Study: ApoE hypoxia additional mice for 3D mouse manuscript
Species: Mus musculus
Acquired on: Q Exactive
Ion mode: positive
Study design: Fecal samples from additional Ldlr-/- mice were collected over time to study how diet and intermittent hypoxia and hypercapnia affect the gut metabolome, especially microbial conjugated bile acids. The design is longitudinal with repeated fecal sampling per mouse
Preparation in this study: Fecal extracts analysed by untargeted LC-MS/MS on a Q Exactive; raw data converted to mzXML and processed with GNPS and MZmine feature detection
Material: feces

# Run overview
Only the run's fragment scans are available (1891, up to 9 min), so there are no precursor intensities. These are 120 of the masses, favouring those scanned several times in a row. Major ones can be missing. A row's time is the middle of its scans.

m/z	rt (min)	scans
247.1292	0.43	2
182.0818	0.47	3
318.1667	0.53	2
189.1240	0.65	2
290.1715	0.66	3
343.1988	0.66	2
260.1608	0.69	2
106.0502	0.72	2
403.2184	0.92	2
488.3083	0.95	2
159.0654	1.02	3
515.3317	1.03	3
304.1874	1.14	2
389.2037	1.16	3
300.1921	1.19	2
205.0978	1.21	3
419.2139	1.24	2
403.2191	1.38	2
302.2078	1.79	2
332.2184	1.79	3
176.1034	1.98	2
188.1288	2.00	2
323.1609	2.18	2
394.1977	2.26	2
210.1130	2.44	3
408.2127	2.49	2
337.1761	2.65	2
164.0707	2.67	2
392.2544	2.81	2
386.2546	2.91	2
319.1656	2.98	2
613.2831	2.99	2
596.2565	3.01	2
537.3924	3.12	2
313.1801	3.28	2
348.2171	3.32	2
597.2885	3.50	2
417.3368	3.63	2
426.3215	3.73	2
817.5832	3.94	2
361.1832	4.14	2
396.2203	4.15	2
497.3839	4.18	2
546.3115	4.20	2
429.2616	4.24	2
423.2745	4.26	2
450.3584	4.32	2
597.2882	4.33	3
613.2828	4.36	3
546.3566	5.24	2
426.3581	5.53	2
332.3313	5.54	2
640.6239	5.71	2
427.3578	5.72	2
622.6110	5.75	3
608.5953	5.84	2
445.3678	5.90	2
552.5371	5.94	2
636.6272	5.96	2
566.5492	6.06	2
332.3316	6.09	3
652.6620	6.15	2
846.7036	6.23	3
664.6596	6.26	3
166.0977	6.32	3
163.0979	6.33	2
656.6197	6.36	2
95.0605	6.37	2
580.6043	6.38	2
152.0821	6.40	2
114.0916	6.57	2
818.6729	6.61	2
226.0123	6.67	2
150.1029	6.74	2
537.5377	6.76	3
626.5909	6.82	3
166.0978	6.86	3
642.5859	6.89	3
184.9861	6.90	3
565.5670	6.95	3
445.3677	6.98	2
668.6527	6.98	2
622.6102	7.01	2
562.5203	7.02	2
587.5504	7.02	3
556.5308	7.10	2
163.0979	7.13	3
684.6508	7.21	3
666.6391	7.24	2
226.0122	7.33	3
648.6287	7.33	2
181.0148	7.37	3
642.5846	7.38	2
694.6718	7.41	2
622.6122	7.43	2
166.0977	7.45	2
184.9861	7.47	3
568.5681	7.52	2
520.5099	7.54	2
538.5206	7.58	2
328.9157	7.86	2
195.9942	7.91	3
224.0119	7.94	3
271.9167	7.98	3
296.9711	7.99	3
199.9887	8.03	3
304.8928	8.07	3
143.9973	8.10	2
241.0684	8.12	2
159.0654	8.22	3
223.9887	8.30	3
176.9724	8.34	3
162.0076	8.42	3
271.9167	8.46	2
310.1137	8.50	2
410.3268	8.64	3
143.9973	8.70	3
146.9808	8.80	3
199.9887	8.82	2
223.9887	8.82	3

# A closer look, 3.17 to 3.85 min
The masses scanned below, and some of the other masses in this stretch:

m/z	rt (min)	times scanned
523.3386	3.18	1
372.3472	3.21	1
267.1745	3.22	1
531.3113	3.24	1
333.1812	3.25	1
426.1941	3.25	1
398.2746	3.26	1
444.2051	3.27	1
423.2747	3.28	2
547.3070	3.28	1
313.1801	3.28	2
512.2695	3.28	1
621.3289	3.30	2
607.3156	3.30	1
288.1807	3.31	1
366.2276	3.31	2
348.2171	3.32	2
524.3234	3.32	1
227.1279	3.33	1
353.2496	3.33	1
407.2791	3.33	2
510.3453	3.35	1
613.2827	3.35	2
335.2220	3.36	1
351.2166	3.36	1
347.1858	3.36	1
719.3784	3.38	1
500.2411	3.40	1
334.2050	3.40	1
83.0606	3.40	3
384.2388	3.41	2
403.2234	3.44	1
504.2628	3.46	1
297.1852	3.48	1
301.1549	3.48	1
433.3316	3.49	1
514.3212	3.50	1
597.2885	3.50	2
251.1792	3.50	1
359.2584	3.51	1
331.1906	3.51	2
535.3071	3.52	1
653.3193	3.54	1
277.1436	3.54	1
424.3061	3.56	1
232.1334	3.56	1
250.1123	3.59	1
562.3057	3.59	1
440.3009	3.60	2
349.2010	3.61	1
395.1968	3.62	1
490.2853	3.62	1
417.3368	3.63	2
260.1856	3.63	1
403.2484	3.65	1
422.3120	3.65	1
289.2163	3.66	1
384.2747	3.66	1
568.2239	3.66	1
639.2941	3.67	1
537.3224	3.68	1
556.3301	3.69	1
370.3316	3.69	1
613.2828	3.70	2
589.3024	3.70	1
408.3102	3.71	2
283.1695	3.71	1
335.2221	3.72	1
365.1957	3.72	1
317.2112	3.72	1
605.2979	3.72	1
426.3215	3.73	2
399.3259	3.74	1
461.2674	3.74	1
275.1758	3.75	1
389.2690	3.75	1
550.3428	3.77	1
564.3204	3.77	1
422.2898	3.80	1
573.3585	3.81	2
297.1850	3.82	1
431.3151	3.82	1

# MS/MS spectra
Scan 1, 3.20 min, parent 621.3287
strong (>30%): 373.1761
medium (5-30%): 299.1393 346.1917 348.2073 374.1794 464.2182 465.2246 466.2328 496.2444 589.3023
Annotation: Ion formula probably C34H45N4O7+. Estimated probability 0.74.
Peak formulas, by exact mass: 299.1393 = C17H19N2O3+ | 346.1917 = C22H24N3O+ | 348.2073 = C22H26N3O+ | 373.1761 = C20H25N2O5+ | 464.2182 = C26H30N3O5+ (loss of C8H15NO2) | 496.2444 = C27H34N3O6+ (loss of C7H11NO) | 589.3023 = C33H41N4O6+ (loss of CH4O)

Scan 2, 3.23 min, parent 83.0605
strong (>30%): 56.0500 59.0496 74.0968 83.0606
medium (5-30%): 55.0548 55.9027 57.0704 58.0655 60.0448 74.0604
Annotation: [M+H]+ of C4H6N2; best candidate, uncertain: Fomepizole, Cc1cn[nH]c1.

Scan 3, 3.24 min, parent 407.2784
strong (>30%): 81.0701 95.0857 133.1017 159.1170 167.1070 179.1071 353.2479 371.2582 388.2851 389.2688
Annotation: Neutral losses: H2O to 389.2688, 2 H2O to 371.2582, 3 H2O to 353.2479. By mass alone: 159.1170 C12H15+, 133.1017 C10H13+, 95.0857 C7H11+, 81.0701 C6H9+.

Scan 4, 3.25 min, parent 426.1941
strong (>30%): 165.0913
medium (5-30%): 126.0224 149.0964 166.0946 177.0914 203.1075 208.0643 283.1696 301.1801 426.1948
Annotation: Ion C21H32NO6S+, likely [M+H]+ of C21H31NO6S; structure open. Estimated probability 0.83.
Peak formulas, by exact mass: 126.0224 = C2H8NO3S+ | 149.0964 = C10H13O+ | 165.0913 = C10H13O2+ | 177.0914 = C11H13O2+ | 203.1075 = C13H15O2+ | 208.0643 = C7H14NO4S+ | 283.1696 = C19H23O2+ | 301.1801 = C19H25O3+ (loss of C2H7NO3S) | 426.1948 = precursor

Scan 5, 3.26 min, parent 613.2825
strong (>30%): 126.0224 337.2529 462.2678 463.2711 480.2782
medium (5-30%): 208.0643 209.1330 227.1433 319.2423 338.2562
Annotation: The ion is C26H49N2O10S2+. Estimated probability 0.99.
Peak formulas, by exact mass: 126.0224 = C2H8NO3S+ | 208.0643 = C7H14NO4S+ | 227.1433 = C16H19O+

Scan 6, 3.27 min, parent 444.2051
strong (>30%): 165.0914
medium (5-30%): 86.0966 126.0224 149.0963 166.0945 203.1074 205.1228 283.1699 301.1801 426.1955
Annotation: Ion formula probably C21H34NO7S+. This ion alone may not settle the call. Estimated probability 0.84.
Peak formulas, by exact mass: 86.0966 = C5H12N+ | 126.0224 = C2H8NO3S+ | 149.0963 = C10H13O+ | 165.0914 = C10H13O2+ | 203.1074 = C13H15O2+ | 205.1228 = C13H17O2+ | 283.1699 = C19H23O2+ | 301.1801 = C19H25O3+ | 426.1955 = C21H32NO6S+ (loss of H2O)

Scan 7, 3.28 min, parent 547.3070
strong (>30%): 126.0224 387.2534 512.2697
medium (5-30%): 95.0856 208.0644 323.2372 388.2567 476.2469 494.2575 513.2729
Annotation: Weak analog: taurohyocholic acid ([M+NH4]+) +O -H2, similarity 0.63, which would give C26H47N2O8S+. Neutral losses: H2O + NH3 to 512.2697. By mass alone: 95.0856 C7H11+.

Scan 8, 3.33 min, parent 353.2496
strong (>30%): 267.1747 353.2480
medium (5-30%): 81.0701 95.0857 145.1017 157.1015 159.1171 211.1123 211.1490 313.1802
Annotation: Ion formula probably C24H33O2+. Possibly formed in the source. Estimated probability 0.79.
Peak formulas, by exact mass: 81.0701 = C6H9+ | 95.0857 = C7H11+ | 145.1017 = C11H13+ | 157.1015 = C12H13+ (loss of C12H20O2) | 159.1171 = C12H15+ (loss of C12H18O2) | 211.1123 = C15H15O+ (loss of C9H18O) | 211.1490 = C16H19+ (loss of C8H14O2) | 267.1747 = C19H23O+ (loss of C5H10O) | 353.2480 = precursor

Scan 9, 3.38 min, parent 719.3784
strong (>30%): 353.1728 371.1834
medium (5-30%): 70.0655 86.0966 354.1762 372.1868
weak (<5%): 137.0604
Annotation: Ion formula probably C40H56NaO10+. Estimated probability 0.88. Likely class: Prenol lipids.
Peak formulas, by exact mass: 353.1728 = C20H26NaO4+ | 371.1834 = C20H28NaO5+

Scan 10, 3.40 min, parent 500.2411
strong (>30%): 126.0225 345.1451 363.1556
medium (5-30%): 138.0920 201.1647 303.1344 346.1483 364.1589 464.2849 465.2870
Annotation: By mass alone: 138.0920 C8H12NO+.

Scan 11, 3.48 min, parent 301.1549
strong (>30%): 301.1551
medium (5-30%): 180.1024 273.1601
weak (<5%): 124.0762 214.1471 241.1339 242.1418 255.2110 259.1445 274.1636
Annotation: The ion is C17H21N2O3+. Possibly formed in the source. Estimated probability 0.98.
Peak formulas, by exact mass: 124.0762 = C7H10NO+ (loss of C10H11NO2) | 180.1024 = C10H14NO2+ (loss of C7H7NO) | 214.1471 = C14H18N2+• | 241.1339 = C15H17N2O+ (loss of C2H4O2) | 242.1418 = C15H18N2O+• | 259.1445 = C15H19N2O2+ (loss of C2H2O) | 273.1601 = C16H21N2O2+ (loss of CO) | 301.1551 = precursor

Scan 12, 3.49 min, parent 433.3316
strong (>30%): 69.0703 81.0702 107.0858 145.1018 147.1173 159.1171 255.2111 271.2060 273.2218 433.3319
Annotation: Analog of 24-oxocholesterol (LMST01010133) (CC(C)C(=O)CCC(C)C1CCC2C3CC=C4CC(O)CCC4(C)C3CCC12C); mass difference +31.9898, +O2. 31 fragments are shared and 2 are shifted. So [M+H]+ of C27H44O4. The link is tentative.
Peak formulas, by exact mass: 69.0703 = C5H9+ | 81.0702 = C6H9+ | 107.0858 = C8H11+ | 145.1018 = C11H13+ | 147.1173 = C11H15+ | 159.1171 = C12H15+ | 255.2111 = C19H27+ (loss of C8H18O4) | 271.2060 = C19H27O+ (loss of C8H18O3) | 273.2218 = C19H29O+ (loss of C8H16O3) | 433.3319 = precursor

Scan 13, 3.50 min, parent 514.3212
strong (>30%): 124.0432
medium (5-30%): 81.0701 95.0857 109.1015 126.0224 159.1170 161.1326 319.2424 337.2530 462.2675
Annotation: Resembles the [M+H]+ spectrum of taurohyocholic acid (CC(CCC(=O)NCCS(=O)(=O)O)C1CCC2C3C(O)C(O)C4CC(O)CCC4(C)C3CCC12C, m/z 516.2990); the precursor differs by +CH2 -O. (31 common, 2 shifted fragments) Formula C27H47NO6S, [M+H]+. Treat the relationship as a lead only.
Peak formulas, by exact mass: 81.0701 = C6H9+ | 95.0857 = C7H11+ | 109.1015 = C8H13+ | 124.0432 = C3H10NO2S+ | 126.0224 = C2H8NO3S+ | 159.1170 = C12H15+ | 161.1326 = C12H17+ | 319.2424 = C24H31+ | 337.2530 = C24H33O+

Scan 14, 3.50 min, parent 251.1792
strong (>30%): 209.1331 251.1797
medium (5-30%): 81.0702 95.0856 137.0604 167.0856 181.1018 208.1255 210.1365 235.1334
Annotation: The ion is C19H23+. Possibly formed in the source. Estimated probability 0.93.
Peak formulas, by exact mass: 81.0702 = C6H9+ (loss of C13H14) | 95.0856 = C7H11+ (loss of C12H12) | 167.0856 = C13H11+ (loss of C6H12) | 181.1018 = C14H13+ (loss of C5H10) | 209.1331 = C16H17+ (loss of C3H6) | 251.1797 = precursor

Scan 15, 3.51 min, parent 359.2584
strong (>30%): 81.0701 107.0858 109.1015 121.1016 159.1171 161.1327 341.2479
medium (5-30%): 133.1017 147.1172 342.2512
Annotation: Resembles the [M+H-H2O]+ spectrum of Deoxycholic acid (CC(CCC(=O)O)C1CCC2C3CCC4CC(O)CCC4(C)C3CC(O)C12C, m/z 375.2894); the precursor differs by -CH4. (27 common, 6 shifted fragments) That gives C23H35O3+. The scaffold is a hypothesis.
Peak formulas, by exact mass: 81.0701 = C6H9+ | 107.0858 = C8H11+ | 109.1015 = C8H13+ | 121.1016 = C9H13+ | 133.1017 = C10H13+ | 147.1172 = C11H15+ | 159.1171 = C12H15+ | 161.1327 = C12H17+ (loss of C11H18O3) | 341.2479 = C23H33O2+ (loss of H2O)

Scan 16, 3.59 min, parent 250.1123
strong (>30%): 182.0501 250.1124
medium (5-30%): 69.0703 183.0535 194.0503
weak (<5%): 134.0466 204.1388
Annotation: The ion is C11H16N5S+. Estimated probability 0.96.
Peak formulas, by exact mass: 69.0703 = C5H9+ (loss of C6H7N5S) | 182.0501 = C6H8N5S+ (loss of C5H8) | 194.0503 = C7H8N5S+ (loss of C4H8) | 250.1124 = precursor

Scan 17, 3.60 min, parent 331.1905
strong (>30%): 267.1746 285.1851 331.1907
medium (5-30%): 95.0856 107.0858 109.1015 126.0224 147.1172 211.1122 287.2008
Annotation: The ion is C20H27O4+. Estimated probability 1.00.
Peak formulas, by exact mass: 95.0856 = C7H11+ | 107.0858 = C8H11+ | 109.1015 = C8H13+ | 147.1172 = C11H15+ (loss of C9H12O4) | 211.1122 = C15H15O+ (loss of C5H12O3) | 267.1746 = C19H23O+ (loss of CH2O2 + H2O) | 285.1851 = C19H25O2+ (loss of CH2O2) | 287.2008 = C19H27O2+ (loss of CO2) | 331.1907 = precursor

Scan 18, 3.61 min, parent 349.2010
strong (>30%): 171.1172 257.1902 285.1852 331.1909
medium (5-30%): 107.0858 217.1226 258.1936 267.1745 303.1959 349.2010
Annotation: The ion is C20H29O5+. Estimated probability 1.00.
Peak formulas, by exact mass: 107.0858 = C8H11+ | 171.1172 = C13H15+ (loss of C7H14O5) | 217.1226 = C14H17O2+ (loss of C6H12O3) | 257.1902 = C18H25O+ (loss of C2H4O4) | 267.1745 = C19H23O+ | 285.1852 = C19H25O2+ (loss of CH2O2 + H2O) | 303.1959 = C19H27O3+ (loss of CH2O2) | 331.1909 = C20H27O4+ (loss of H2O) | 349.2010 = precursor

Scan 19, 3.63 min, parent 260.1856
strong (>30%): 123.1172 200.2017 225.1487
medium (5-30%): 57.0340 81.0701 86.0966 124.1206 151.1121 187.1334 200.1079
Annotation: The ion is C13H26NO4+. Estimated probability 1.00.
Peak formulas, by exact mass: 57.0340 = C3H5O+ | 81.0701 = C6H9+ (loss of C7H17NO4) | 123.1172 = C9H15+ (loss of C4H11NO4) | 151.1121 = C10H15O+ | 187.1334 = C10H19O3+ (loss of C3H7NO) | 225.1487 = C13H21O3+ (loss of H2O + NH3)

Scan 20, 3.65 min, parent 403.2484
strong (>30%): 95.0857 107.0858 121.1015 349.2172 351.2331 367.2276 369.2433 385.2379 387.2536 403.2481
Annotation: The ion is C24H35O5+. Estimated probability 0.98.
Peak formulas, by exact mass: 95.0857 = C7H11+ | 107.0858 = C8H11+ | 121.1015 = C9H13+ | 349.2172 = C24H29O2+ (loss of 3 H2O) | 367.2276 = C24H31O3+ (loss of 2 H2O) | 385.2379 = C24H33O4+ (loss of H2O) | 403.2481 = precursor

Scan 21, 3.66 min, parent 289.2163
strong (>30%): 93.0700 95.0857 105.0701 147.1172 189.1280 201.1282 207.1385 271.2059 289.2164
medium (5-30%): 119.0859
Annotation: The ion is C19H29O2+. Estimated probability 1.00.
Peak formulas, by exact mass: 93.0700 = C7H9+ (loss of C12H20O2) | 95.0857 = C7H11+ (loss of C12H18O2) | 105.0701 = C8H9+ (loss of C11H20O2) | 119.0859 = C9H11+ (loss of C10H18O2) | 147.1172 = C11H15+ (loss of C8H14O2) | 189.1280 = C13H17O+ (loss of C6H12O) | 201.1282 = C14H17O+ (loss of C5H12O) | 207.1385 = C13H19O2+ (loss of C6H10) | 271.2059 = C19H27O+ (loss of H2O) | 289.2164 = precursor

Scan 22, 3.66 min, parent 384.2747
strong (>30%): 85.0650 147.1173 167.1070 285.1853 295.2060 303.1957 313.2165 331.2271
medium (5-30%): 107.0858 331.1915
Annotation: Ion C21H38NO5+, likely [M+NH4]+ of C21H34O5; structure open. Estimated probability 0.98. Likely class: Steroids and steroid derivatives.
Peak formulas, by exact mass: 85.0650 = C5H9O+ | 107.0858 = C8H11+ | 147.1173 = C11H15+ | 167.1070 = C10H15O2+ | 285.1853 = C19H25O2+ | 295.2060 = C21H27O+ | 303.1957 = C19H27O3+ | 313.2165 = C21H29O2+ | 331.2271 = C21H31O3+ (loss of 2 H2O + NH3)
Chance of each structure for C21H34O5 [M+NH4]+: CC12CCC(O)CC1CCC1C2C(O)CC2(C)C1CCC2(O)C(=O)CO 0.09 | CC12CCC(O)CC1CCC1C2C(O)C(O)C2(C)C(CC(=O)O)CCC12 0.05 | CC12CCC(O)CC1(O)CCC1C2CCC2(C)C(C(=O)CO)CCC12O 0.03 | other 0.83

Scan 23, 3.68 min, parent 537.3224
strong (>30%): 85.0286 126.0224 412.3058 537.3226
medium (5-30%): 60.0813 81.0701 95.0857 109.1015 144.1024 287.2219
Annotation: Ion C25H49N2O8S+, likely [M+H]+ of C25H48N2O8S; structure open. Estimated probability 0.97. Likely class: Fatty Acyls.
Peak formulas, by exact mass: 60.0813 = C3H10N+ | 81.0701 = C6H9+ | 85.0286 = C4H5O2+ | 95.0857 = C7H11+ | 109.1015 = C8H13+ | 126.0224 = C2H8NO3S+ | 144.1024 = C7H14NO2+ | 287.2219 = C16H31O4+ | 412.3058 = C23H42NO5+ (loss of C2H7NO3S) | 537.3226 = precursor
Chance of each structure for C25H48N2O8S [M+H]+: C[N+](C)(C)CC(CC(=O)[O-])OC(=O)CCCCCCCCCCCCCCC(=O)NCCS(=O)(=O)O (in silico) 0.21 | other 0.79

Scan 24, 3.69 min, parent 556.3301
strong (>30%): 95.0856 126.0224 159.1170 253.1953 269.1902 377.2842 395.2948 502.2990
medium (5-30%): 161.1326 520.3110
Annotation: Ion C29H50NO7S+, likely [M+H]+ of C29H49NO7S; structure open. Estimated probability 0.85. Likely class: Steroids and steroid derivatives.
Peak formulas, by exact mass: 95.0856 = C7H11+ | 126.0224 = C2H8NO3S+ | 159.1170 = C12H15+ | 161.1326 = C12H17+ | 253.1953 = C19H25+ | 269.1902 = C19H25O+ | 377.2842 = C27H37O+ | 395.2948 = C27H39O2+ | 502.2990 = C29H44NO4S+ (loss of 3 H2O) | 520.3110 = C29H46NO5S+ (loss of 2 H2O)

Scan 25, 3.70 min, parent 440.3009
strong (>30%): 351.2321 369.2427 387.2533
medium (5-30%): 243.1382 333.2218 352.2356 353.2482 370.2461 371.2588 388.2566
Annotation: Ion C24H42NO6+, likely [M+NH4]+ of C24H38O6; structure open. Estimated probability 0.99. Likely class: Steroids and steroid derivatives.
Peak formulas, by exact mass: 351.2321 = C24H31O2+ | 369.2427 = C24H33O3+ | 387.2533 = C24H35O4+ (loss of 2 H2O + NH3)
Chance of each structure for C24H38O6 [M+NH4]+: CC(CCC(=O)O)C1CCC2C3C(=O)C(O)C4CC(O)CCC4(C)C3CC(O)C12C 0.08 | CC(CCC(=O)O)C1CCC2C3C(O)CC4CC(O)CCC4(C)C3C(O)C(=O)C12C 0.05 | other 0.87

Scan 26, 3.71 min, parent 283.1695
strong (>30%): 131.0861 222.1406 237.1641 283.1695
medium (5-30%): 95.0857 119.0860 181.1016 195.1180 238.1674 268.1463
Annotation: The ion is C19H23O2+. Estimated probability 0.99.
Peak formulas, by exact mass: 95.0857 = C7H11+ (loss of C12H12O2) | 119.0860 = C9H11+ (loss of C10H12O2) | 131.0861 = C10H11+ (loss of C9H12O2) | 181.1016 = C14H13+ (loss of C5H10O2) | 195.1180 = C15H15+ (loss of C4H8O2) | 222.1406 = C17H18+• | 237.1641 = C18H21+ (loss of CH2O2) | 268.1463 = C18H20O2+• | 283.1695 = precursor

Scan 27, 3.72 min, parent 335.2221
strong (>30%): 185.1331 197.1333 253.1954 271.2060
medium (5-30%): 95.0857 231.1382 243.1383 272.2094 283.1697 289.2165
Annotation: The ion is C20H31O4+. Estimated probability 1.00.
Peak formulas, by exact mass: 95.0857 = C7H11+ | 185.1331 = C14H17+ (loss of C6H14O4) | 231.1382 = C15H19O2+ (loss of C5H12O2) | 253.1954 = C19H25+ | 271.2060 = C19H27O+ (loss of CH2O2 + H2O) | 283.1697 = C19H23O2+ | 289.2165 = C19H29O2+ (loss of CH2O2)

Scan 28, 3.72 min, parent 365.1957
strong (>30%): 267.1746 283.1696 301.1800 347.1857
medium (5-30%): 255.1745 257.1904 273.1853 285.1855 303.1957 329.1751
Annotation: Ion C20H29O6+, likely [M+H]+ of C20H28O6; structure open. Estimated probability 0.79.
Peak formulas, by exact mass: 255.1745 = C18H23O+ (loss of C2H6O5) | 257.1904 = C18H25O+ (loss of C2H4O5) | 267.1746 = C19H23O+ | 273.1853 = C18H25O2+ (loss of C2H4O4) | 283.1696 = C19H23O2+ | 285.1855 = C19H25O2+ (loss of CH4O4) | 301.1800 = C19H25O3+ (loss of CH2O2 + H2O) | 303.1957 = C19H27O3+ (loss of CH2O3) | 329.1751 = C20H25O4+ (loss of 2 H2O) | 347.1857 = C20H27O5+ (loss of H2O)

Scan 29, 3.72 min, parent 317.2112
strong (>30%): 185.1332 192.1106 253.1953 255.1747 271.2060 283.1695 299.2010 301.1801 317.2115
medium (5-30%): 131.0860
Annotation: The ion is C20H29O3+. Estimated probability 1.00.
Peak formulas, by exact mass: 131.0860 = C10H11+ (loss of C10H18O3) | 185.1332 = C14H17+ (loss of C6H12O3) | 253.1953 = C19H25+ (loss of CH2O2 + H2O) | 255.1747 = C18H23O+ (loss of C2H6O2) | 271.2060 = C19H27O+ (loss of CH2O2) | 283.1695 = C19H23O2+ | 299.2010 = C20H27O2+ (loss of H2O) | 301.1801 = C19H25O3+ (loss of CH4) | 317.2115 = precursor

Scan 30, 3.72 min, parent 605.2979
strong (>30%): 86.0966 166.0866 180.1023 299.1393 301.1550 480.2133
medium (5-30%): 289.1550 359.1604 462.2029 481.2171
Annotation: Ion C33H41N4O7+, likely [M+H]+ of C33H40N4O7; structure open. Estimated probability 0.94. Likely class: Tetrapyrroles and derivatives.
Peak formulas, by exact mass: 86.0966 = C5H12N+ | 166.0866 = C9H12NO2+ | 180.1023 = C10H14NO2+ | 289.1550 = C16H21N2O3+ | 299.1393 = C17H19N2O3+ | 301.1550 = C17H21N2O3+ | 359.1604 = C19H23N2O5+ | 462.2029 = C26H28N3O5+ (loss of C7H13NO2) | 480.2133 = C26H30N3O6+ (loss of C7H11NO)

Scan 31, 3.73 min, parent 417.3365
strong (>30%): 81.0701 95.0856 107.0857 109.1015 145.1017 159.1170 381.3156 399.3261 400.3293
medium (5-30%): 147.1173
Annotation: The ion is C27H45O3+. Estimated probability 1.00. Likely class: Steroids and steroid derivatives.
Peak formulas, by exact mass: 81.0701 = C6H9+ | 95.0856 = C7H11+ | 107.0857 = C8H11+ | 109.1015 = C8H13+ | 145.1017 = C11H13+ | 147.1173 = C11H15+ | 159.1170 = C12H15+ | 381.3156 = C27H41O+ (loss of 2 H2O) | 399.3261 = C27H43O2+ (loss of H2O)

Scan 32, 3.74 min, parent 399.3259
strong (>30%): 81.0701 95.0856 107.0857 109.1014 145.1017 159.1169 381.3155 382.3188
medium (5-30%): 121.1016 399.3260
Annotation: The ion is C27H43O2+. Estimated probability 1.00. Likely class: Steroids and steroid derivatives.
Peak formulas, by exact mass: 81.0701 = C6H9+ | 95.0856 = C7H11+ | 107.0857 = C8H11+ | 109.1014 = C8H13+ | 121.1016 = C9H13+ | 145.1017 = C11H13+ | 159.1169 = C12H15+ | 381.3155 = C27H41O+ (loss of H2O) | 399.3260 = precursor

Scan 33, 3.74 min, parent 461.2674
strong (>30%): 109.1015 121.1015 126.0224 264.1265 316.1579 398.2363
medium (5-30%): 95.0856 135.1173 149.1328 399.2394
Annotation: Ion C22H41N2O6S+, likely [M+NH4]+ of C22H37NO6S; structure open. Estimated probability 0.96.
Peak formulas, by exact mass: 95.0856 = C7H11+ | 109.1015 = C8H13+ | 121.1015 = C9H13+ | 126.0224 = C2H8NO3S+ | 135.1173 = C10H15+ | 149.1328 = C11H17+ | 264.1265 = C11H22NO4S+ (loss of C11H19NO2) | 316.1579 = C15H26NO4S+ (loss of C7H15NO2) | 398.2363 = C21H36NO4S+ (loss of CH5NO2)

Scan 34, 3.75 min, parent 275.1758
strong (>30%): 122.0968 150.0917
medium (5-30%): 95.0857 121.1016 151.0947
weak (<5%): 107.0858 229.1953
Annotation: The ion is C16H23N2O2+. Estimated probability 0.99.
Peak formulas, by exact mass: 95.0857 = C7H11+ (loss of C9H12N2O2) | 107.0858 = C8H11+ (loss of C8H12N2O2) | 121.1016 = C9H13+ (loss of C7H10N2O2) | 122.0968 = C8H12N+ (loss of C8H11NO2) | 150.0917 = C9H12NO+ (loss of C7H11NO)

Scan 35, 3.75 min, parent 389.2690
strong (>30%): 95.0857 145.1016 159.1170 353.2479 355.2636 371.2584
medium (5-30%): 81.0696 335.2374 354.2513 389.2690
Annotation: The ion is C24H37O4+. Estimated probability 1.00. Likely class: Steroids and steroid derivatives.
Peak formulas, by exact mass: 81.0696 = C6H9+ | 95.0857 = C7H11+ | 145.1016 = C11H13+ | 159.1170 = C12H15+ | 335.2374 = C24H31O+ (loss of 3 H2O) | 353.2479 = C24H33O2+ (loss of 2 H2O) | 371.2584 = C24H35O3+ (loss of H2O) | 389.2690 = precursor

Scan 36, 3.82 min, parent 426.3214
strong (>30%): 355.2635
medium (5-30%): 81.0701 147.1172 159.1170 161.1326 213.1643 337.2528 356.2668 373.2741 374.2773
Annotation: Tentative: cholic acid (C24H40O5, [M+NH4]+), CC12CCC(O)CC1CC(O)C1C2CC(O)C2(C)C(C(C)CCC(=O)O)CCC12, or a close isomer. Compound class: Lipids and lipid-like molecules > Steroids and steroid derivatives.
Peak formulas, by exact mass: 81.0701 = C6H9+ | 147.1172 = C11H15+ | 159.1170 = C12H15+ | 161.1326 = C12H17+ | 213.1643 = C16H21+ | 337.2528 = C24H33O+ | 355.2635 = C24H35O2+ | 373.2741 = C24H37O3+ (loss of 2 H2O + NH3)

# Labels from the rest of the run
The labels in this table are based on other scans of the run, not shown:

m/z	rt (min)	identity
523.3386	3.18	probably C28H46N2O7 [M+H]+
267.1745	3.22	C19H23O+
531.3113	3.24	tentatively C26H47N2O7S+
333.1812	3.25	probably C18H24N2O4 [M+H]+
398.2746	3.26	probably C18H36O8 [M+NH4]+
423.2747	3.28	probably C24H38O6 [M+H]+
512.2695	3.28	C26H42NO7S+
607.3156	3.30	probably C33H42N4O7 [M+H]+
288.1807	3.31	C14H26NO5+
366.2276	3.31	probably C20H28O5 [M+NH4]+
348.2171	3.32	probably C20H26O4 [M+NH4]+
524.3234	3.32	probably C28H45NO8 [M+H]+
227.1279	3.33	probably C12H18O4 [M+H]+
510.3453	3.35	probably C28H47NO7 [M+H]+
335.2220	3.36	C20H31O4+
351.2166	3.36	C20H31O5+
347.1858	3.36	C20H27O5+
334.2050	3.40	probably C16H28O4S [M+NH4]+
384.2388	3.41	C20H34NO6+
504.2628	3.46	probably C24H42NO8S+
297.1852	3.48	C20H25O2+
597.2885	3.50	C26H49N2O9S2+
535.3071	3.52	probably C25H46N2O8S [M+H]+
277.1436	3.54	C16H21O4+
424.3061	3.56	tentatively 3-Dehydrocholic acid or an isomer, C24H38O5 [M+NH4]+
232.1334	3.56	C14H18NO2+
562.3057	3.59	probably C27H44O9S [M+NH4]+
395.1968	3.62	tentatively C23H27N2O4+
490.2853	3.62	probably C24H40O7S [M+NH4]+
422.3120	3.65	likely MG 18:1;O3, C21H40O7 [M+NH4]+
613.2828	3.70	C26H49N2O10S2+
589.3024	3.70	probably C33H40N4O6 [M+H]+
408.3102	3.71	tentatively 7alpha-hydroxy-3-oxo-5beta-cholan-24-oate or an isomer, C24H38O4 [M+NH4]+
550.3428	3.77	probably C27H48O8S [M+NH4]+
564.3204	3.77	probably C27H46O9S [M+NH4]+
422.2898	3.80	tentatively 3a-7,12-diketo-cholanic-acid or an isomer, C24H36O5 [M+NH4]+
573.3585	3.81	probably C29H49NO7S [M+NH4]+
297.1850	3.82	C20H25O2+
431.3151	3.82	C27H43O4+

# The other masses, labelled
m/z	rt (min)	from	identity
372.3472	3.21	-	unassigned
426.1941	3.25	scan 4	probably C21H31NO6S [M+H]+
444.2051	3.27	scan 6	tentatively C21H34NO7S+
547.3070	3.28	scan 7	unassigned
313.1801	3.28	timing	probably [M+H-2H2O]+ of the molecule that gives 366.2276 (C20H28O5)
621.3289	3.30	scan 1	tentatively C34H45N4O7+
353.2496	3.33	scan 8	tentatively C24H33O2+
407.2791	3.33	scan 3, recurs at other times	unassigned (perhaps background, or a peak's tail)
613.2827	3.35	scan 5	C26H49N2O10S2+
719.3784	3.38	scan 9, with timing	probably [2M+Na]+ of the molecule that gives 366.2276 (C20H28O5)
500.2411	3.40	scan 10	unassigned
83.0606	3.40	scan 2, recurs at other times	tentatively Fomepizole, C4H6N2 [M+H]+ (perhaps background, or a peak's tail)
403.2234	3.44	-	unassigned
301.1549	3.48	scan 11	C17H21N2O3+
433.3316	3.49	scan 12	probably C27H44O4 [M+H]+
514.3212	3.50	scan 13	probably C27H47NO6S [M+H]+
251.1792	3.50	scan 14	probably C19H23+
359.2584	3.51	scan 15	C23H35O3+
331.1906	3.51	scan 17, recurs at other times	C20H27O4+ (perhaps background, or a peak's tail)
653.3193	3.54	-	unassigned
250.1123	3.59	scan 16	C11H16N5S+
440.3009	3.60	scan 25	probably C24H38O6 [M+NH4]+
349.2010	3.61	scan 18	C20H29O5+
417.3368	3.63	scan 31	C27H45O3+
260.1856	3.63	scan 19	C13H26NO4+
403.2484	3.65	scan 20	C24H35O5+
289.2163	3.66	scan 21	C19H29O2+
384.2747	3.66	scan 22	probably C21H34O5 [M+NH4]+
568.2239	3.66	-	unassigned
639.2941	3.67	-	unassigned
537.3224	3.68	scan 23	probably C25H48N2O8S [M+H]+
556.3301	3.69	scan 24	probably C29H49NO7S [M+H]+
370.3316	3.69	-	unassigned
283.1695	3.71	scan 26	C19H23O2+
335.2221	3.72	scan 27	C20H31O4+
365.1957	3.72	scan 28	probably C20H28O6 [M+H]+
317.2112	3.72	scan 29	C20H29O3+
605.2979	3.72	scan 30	probably C33H40N4O7 [M+H]+
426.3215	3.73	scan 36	tentatively cholic acid or an isomer, C24H40O5 [M+NH4]+
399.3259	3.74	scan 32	C27H43O2+
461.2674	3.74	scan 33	probably C22H37NO6S [M+NH4]+
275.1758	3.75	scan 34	C16H23N2O2+
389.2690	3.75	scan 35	C24H37O4+

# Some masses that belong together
- At 3.31 min, 3 masses probably come from one molecule, C20H28O5: 366.2276 [M+NH4]+, 313.1801 [M+H-2H2O]+ and 719.3784 [2M+Na]+.